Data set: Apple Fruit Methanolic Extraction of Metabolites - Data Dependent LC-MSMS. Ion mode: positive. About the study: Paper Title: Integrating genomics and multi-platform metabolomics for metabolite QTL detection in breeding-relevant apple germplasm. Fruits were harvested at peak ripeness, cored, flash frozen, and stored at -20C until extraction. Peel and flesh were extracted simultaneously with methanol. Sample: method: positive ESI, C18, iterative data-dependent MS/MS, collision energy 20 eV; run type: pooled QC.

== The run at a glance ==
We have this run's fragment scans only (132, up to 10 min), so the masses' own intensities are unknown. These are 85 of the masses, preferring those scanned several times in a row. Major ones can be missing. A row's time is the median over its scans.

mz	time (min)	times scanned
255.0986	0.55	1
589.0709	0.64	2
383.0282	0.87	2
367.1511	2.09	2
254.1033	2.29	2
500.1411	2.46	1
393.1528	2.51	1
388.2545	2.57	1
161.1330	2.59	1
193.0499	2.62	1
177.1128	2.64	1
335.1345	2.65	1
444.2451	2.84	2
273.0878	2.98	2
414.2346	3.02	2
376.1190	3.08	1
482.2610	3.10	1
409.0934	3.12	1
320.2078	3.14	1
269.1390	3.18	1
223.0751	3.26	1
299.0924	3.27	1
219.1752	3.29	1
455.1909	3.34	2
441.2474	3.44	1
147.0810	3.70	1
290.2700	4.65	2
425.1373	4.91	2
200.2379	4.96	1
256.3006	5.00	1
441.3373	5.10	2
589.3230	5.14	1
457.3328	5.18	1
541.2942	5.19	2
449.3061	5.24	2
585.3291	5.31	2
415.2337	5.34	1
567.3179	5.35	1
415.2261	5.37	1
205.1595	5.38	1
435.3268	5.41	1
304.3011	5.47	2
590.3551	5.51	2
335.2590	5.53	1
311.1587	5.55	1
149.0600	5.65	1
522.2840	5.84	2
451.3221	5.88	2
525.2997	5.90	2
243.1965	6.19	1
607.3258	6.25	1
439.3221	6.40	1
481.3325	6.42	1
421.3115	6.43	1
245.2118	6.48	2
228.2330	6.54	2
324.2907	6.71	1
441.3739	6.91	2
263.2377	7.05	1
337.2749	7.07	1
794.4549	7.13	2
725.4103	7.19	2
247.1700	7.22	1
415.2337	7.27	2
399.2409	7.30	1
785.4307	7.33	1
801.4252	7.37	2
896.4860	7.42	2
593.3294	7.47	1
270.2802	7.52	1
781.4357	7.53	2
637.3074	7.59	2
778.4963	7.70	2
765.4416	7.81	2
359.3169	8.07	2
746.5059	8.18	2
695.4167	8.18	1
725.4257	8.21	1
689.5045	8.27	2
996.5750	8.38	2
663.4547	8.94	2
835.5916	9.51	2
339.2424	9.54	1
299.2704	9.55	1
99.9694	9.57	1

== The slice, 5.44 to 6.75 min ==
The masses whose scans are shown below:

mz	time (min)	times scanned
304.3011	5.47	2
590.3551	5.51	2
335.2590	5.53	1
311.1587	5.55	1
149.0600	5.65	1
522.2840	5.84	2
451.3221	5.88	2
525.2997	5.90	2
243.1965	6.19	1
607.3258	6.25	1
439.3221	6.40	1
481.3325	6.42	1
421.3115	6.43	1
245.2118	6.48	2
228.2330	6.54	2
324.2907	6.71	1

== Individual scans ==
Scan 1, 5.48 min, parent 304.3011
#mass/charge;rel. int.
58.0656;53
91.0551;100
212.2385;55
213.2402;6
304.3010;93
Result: Benzododecinium, CCCCCCCCCCCC[N+](C)(C)Cc1ccccc1 or a close isomer (C21H38N, [M]+). Likely class: Benzene and substituted derivatives.
Annotated peaks: 58.0656 = C3H8N+; 91.0551 = C7H7+; 212.2385 = C14H30N+ loss of C7H8; 304.3010 = precursor

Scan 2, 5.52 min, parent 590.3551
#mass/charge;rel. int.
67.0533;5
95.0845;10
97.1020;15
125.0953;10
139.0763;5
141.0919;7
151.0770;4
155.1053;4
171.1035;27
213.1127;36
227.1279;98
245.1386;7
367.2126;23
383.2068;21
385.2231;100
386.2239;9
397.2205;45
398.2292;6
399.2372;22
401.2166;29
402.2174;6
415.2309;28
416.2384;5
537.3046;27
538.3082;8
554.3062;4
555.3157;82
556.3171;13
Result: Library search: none. No confident formula. Mass differences fit H2O + NH3 to 555.3157. Small ions: 141.0919 C8H13O2+, 97.1020 C7H13+.

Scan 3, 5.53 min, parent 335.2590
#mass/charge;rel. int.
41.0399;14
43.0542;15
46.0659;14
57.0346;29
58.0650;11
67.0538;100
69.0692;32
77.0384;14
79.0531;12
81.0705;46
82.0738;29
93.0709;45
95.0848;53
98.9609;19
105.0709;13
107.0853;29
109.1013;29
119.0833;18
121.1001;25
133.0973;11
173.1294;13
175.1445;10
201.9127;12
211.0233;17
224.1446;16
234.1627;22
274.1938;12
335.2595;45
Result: Tentative composition C21H35O3+.
Annotated peaks: 43.0542 = C3H7+; 57.0346 = C3H5O+; 67.0538 = C5H7+; 69.0692 = C5H9+; 77.0384 = C6H5+; 81.0705 = C6H9+; 93.0709 = C7H9+; 95.0848 = C7H11+; 105.0709 = C8H9+; 107.0853 = C8H11+; 109.1013 = C8H13+; 234.1627 = C15H22O2+•; 274.1938 = C18H26O2+•; 335.2595 = precursor

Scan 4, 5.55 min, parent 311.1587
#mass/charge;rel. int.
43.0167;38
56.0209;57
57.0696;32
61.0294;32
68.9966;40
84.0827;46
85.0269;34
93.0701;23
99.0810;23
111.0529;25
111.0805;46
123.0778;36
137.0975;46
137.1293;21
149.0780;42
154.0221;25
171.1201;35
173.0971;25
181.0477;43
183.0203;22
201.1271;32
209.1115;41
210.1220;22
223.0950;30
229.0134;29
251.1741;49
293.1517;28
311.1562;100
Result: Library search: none. No confident formula. Small ions: 99.0810 C6H11O+, 93.0701 C7H9+, 61.0294 C2H5O2+, 57.0696 C4H9+.

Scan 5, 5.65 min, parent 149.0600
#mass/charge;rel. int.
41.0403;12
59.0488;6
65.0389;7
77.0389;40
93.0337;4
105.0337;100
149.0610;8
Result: Composition C9H9O2+; not identified further.
Annotated peaks: 65.0389 = C5H5+ loss of C4H4O2; 77.0389 = C6H5+ loss of C3H4O2; 93.0337 = C6H5O+ loss of C3H4O; 105.0337 = C7H5O+ loss of C2H4O; 149.0610 = precursor

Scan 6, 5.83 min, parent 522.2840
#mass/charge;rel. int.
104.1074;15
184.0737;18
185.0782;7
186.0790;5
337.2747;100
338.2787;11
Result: A weak lead: LPS 18:2, C24H44NO9P, [M+H]+.
Annotated peaks: 104.1074 = C5H14NO+; 184.0737 = C5H15NO4P+; 337.2747 = C21H37O3+

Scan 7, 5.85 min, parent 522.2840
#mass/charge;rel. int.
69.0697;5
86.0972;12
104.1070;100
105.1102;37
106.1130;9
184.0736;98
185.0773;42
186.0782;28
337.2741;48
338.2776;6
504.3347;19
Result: A weak lead: LPS 18:2, C24H44NO9P, [M+H]+.
Annotated peaks: 69.0697 = C5H9+; 86.0972 = C5H12N+; 104.1070 = C5H14NO+; 184.0736 = C5H15NO4P+; 337.2741 = C21H37O3+

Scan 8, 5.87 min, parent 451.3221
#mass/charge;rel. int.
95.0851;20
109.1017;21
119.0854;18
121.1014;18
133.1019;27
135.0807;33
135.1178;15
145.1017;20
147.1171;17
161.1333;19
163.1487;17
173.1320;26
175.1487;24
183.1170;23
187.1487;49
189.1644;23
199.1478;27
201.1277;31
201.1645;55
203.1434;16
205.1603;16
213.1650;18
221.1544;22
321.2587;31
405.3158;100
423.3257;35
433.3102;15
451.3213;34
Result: Composition C30H43O3+; not identified further. Likely class: Prenol lipids.
Annotated peaks: 95.0851 = C7H11+; 109.1017 = C8H13+; 119.0854 = C9H11+; 121.1014 = C9H13+; 133.1019 = C10H13+; 135.0807 = C9H11O+; 135.1178 = C10H15+; 145.1017 = C11H13+; 147.1171 = C11H15+; 161.1333 = C12H17+; 163.1487 = C12H19+; 173.1320 = C13H17+; 175.1487 = C13H19+; 183.1170 = C14H15+; 187.1487 = C14H19+; 189.1644 = C14H21+; 199.1478 = C15H19+; 201.1277 = C14H17O+; 201.1645 = C15H21+; 203.1434 = C14H19O+; 205.1603 = C14H21O+; 213.1650 = C16H21+; 221.1544 = C14H21O2+; 321.2587 = C24H33+; 405.3158 = C29H41O+ loss of CH2O2; 423.3257 = C29H43O2+ loss of CO; 433.3102 = C30H41O2+ loss of H2O; 451.3213 = precursor

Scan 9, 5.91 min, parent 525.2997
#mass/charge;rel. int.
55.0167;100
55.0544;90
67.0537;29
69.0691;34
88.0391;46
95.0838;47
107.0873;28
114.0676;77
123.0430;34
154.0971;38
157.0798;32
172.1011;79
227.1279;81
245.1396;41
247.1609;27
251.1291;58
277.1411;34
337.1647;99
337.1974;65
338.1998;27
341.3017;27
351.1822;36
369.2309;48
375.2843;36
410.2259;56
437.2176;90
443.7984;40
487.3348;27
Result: Tentative composition C26H47NaO7P+. This ion alone may not settle the call.

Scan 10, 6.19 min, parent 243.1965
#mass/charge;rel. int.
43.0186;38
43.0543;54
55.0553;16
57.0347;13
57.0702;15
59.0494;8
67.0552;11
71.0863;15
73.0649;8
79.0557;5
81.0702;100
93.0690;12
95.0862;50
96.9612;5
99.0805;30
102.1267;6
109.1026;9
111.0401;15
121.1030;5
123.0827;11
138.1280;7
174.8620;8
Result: Ion C14H27O3+, likely [M+H]+ of C14H26O3; structure open.
Annotated peaks: 43.0186 = C2H3O+; 43.0543 = C3H7+; 55.0553 = C4H7+; 57.0702 = C4H9+; 59.0494 = C3H7O+; 67.0552 = C5H7+; 71.0863 = C5H11+; 73.0649 = C4H9O+; 81.0702 = C6H9+; 95.0862 = C7H11+; 99.0805 = C6H11O+

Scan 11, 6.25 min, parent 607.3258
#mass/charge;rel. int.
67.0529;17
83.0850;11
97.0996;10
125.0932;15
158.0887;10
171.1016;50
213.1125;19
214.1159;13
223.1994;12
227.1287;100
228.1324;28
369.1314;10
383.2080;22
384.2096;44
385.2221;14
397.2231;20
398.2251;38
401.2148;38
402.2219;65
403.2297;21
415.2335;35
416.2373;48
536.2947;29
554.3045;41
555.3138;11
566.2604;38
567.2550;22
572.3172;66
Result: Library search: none. No confident formula. Small ions: 83.0850 C6H11+.

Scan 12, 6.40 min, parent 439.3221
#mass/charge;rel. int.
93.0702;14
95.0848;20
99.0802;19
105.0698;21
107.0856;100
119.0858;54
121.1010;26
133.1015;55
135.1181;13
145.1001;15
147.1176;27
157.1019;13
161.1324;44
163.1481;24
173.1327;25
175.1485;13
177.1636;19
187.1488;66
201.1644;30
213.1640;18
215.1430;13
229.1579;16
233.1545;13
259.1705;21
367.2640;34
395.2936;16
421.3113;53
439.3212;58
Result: Composition C29H43O3+; not identified further.
Annotated peaks: 93.0702 = C7H9+; 95.0848 = C7H11+; 99.0802 = C6H11O+; 105.0698 = C8H9+; 107.0856 = C8H11+; 119.0858 = C9H11+; 121.1010 = C9H13+; 133.1015 = C10H13+; 135.1181 = C10H15+; 147.1176 = C11H15+; 157.1019 = C12H13+; 161.1324 = C12H17+; 163.1481 = C12H19+; 173.1327 = C13H17+; 175.1485 = C13H19+; 177.1636 = C13H21+; 187.1488 = C14H19+; 201.1644 = C15H21+; 213.1640 = C16H21+; 215.1430 = C15H19O+; 229.1579 = C16H21O+; 233.1545 = C15H21O2+; 259.1705 = C17H23O2+; 367.2640 = C25H35O2+ loss of C4H8O; 395.2936 = C27H39O2+ loss of C2H4O; 421.3113 = C29H41O2+ loss of H2O; 439.3212 = precursor

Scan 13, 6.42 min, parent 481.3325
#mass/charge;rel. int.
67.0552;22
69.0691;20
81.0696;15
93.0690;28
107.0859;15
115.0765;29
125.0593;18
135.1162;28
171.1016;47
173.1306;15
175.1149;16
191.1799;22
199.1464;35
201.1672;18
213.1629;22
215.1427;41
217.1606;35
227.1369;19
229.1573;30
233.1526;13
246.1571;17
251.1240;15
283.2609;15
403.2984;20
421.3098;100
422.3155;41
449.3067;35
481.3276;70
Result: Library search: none. No confident formula. Mass differences fit CH4O to 449.3067, C2H4O2 to 421.3098. Small ions: 115.0765 C6H11O2+, 107.0859 C8H11+, 81.0696 C6H9+, 69.0691 C5H9+, 67.0552 C5H7+.

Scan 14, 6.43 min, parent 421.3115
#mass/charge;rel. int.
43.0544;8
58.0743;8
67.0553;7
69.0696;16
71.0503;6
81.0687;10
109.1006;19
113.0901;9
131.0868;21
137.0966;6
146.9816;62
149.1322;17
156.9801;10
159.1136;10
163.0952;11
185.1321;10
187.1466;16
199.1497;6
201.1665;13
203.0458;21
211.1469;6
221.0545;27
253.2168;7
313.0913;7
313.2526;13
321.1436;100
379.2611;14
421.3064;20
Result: Composition C29H41O2+; not identified further. This ion alone may not settle the call.

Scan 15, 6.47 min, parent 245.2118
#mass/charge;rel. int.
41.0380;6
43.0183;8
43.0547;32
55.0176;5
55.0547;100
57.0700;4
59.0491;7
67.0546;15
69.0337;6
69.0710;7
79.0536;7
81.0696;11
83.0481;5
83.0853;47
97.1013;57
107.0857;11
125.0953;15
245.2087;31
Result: [M+H]+ of C14H28O3; a weak lead is 7-hydroxyheptyl heptanoate, CCCCCCC(=O)OCCCCCCCO or something close to it. Likely class: Fatty Acyls.
Annotated peaks: 41.0380 = C3H5+; 43.0183 = C2H3O+; 43.0547 = C3H7+; 55.0176 = C3H3O+; 55.0547 = C4H7+; 57.0700 = C4H9+; 59.0491 = C3H7O+; 67.0546 = C5H7+; 69.0337 = C4H5O+; 69.0710 = C5H9+; 79.0536 = C6H7+; 81.0696 = C6H9+; 83.0853 = C6H11+; 97.1013 = C7H13+; 107.0857 = C8H11+

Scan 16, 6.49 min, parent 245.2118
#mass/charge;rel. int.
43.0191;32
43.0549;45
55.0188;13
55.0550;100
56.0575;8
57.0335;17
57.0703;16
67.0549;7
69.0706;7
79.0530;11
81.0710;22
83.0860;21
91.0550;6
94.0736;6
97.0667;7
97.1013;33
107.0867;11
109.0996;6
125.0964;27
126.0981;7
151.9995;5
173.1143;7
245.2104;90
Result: [M+H]+ of C14H28O3; a weak lead is 7-hydroxyheptyl heptanoate, CCCCCCC(=O)OCCCCCCCO or something close to it. Likely class: Fatty Acyls.
Annotated peaks: 43.0549 = C3H7+; 55.0188 = C3H3O+; 55.0550 = C4H7+; 57.0335 = C3H5O+; 57.0703 = C4H9+; 67.0549 = C5H7+; 69.0706 = C5H9+; 81.0710 = C6H9+; 83.0860 = C6H11+; 91.0550 = C7H7+; 97.1013 = C7H13+; 107.0867 = C8H11+; 125.0964 = C8H13O+; 245.2104 = precursor

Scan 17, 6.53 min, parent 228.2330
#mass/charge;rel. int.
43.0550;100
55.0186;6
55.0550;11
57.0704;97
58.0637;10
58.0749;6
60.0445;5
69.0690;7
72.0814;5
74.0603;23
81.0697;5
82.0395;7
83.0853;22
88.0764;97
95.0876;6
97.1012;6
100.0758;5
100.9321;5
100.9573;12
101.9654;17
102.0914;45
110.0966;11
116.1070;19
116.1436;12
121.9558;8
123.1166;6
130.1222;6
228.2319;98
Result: [M+H]+ of C14H29NO; probably Tetradecanamide, CCCCCCCCCCCCCC(N)=O or a near isomer. Likely class: Fatty Acyls.
Annotated peaks: 43.0550 = C3H7+; 55.0186 = C3H3O+; 55.0550 = C4H7+; 57.0704 = C4H9+; 60.0445 = C2H6NO+; 72.0814 = C4H10N+; 74.0603 = C3H8NO+; 81.0697 = C6H9+; 83.0853 = C6H11+; 88.0764 = C4H10NO+; 97.1012 = C7H13+; 100.0758 = C5H10NO+; 102.0914 = C5H12NO+; 110.0966 = C7H12N+; 116.1070 = C6H14NO+; 116.1436 = C7H18N+; 123.1166 = C9H15+; 130.1222 = C7H16NO+ loss of C7H14; 228.2319 = precursor

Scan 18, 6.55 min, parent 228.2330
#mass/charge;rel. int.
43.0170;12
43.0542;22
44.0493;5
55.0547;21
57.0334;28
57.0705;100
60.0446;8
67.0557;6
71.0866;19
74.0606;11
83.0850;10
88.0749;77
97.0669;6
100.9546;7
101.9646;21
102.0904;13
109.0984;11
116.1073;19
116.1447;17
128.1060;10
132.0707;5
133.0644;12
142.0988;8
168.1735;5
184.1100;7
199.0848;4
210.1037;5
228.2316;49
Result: [M+H]+ of C14H29NO; a weak lead is Tetradecanamide, CCCCCCCCCCCCCC(N)=O or something close to it.
Annotated peaks: 43.0170 = C2H3O+; 43.0542 = C3H7+; 44.0493 = C2H6N+; 55.0547 = C4H7+; 57.0334 = C3H5O+; 57.0705 = C4H9+; 60.0446 = C2H6NO+; 71.0866 = C5H11+; 74.0606 = C3H8NO+; 83.0850 = C6H11+; 88.0749 = C4H10NO+; 116.1073 = C6H14NO+; 228.2316 = precursor
Ranked candidates for C14H29NO [M+H]+: Tetradecanamide, CCCCCCCCCCCCCC(N)=O: 23%; other: 77%

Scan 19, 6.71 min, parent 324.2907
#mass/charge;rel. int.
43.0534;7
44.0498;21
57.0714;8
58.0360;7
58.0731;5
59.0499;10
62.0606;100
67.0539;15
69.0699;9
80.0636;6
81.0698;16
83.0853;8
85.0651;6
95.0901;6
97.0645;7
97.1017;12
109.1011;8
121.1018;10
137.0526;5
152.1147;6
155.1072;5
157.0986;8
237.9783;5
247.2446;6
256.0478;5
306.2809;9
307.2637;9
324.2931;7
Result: Fragments are those of a N-acylethanolamine. Mass fits NAE 18:2, C20H37NO2, as [M+H]+. Double-bond position and branching are not determined.
Annotated peaks: 43.0534 = C3H7+; 44.0498 = C2H6N+; 59.0499 = C3H7O+; 62.0606 = C2H8NO+; 67.0539 = C5H7+; 69.0699 = C5H9+; 81.0698 = C6H9+; 83.0853 = C6H11+; 85.0651 = C5H9O+; 97.0645 = C6H9O+; 97.1017 = C7H13+; 109.1011 = C8H13+; 121.1018 = C9H13+; 155.1072 = C9H15O2+; 306.2809 = C20H36NO+ loss of H2O; 307.2637 = C20H35O2+ loss of NH3; 324.2931 = precursor

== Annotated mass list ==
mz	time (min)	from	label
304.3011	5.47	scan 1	Benzododecinium or an isomer, C21H38N [M]+, usually a lab contaminant
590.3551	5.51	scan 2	unknown
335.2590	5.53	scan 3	tentatively C21H35O3+
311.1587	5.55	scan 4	unknown
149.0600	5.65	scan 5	C9H9O2+
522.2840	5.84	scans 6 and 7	tentatively LPS 18:2, C24H44NO9P [M+H]+
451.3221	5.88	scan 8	C30H43O3+
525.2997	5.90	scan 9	tentatively C26H47NaO7P+
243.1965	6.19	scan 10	probably C14H26O3 [M+H]+
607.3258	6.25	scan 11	unknown
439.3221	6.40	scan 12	C29H43O3+
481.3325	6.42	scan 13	unknown
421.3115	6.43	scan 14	probably C29H41O2+
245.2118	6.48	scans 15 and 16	tentatively 7-hydroxyheptyl heptanoate or an isomer, C14H28O3 [M+H]+
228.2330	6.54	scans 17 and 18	likely Tetradecanamide or an isomer, C14H29NO [M+H]+, usually a lab contaminant
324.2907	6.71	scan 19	NAE 18:2, C20H37NO2 [M+H]+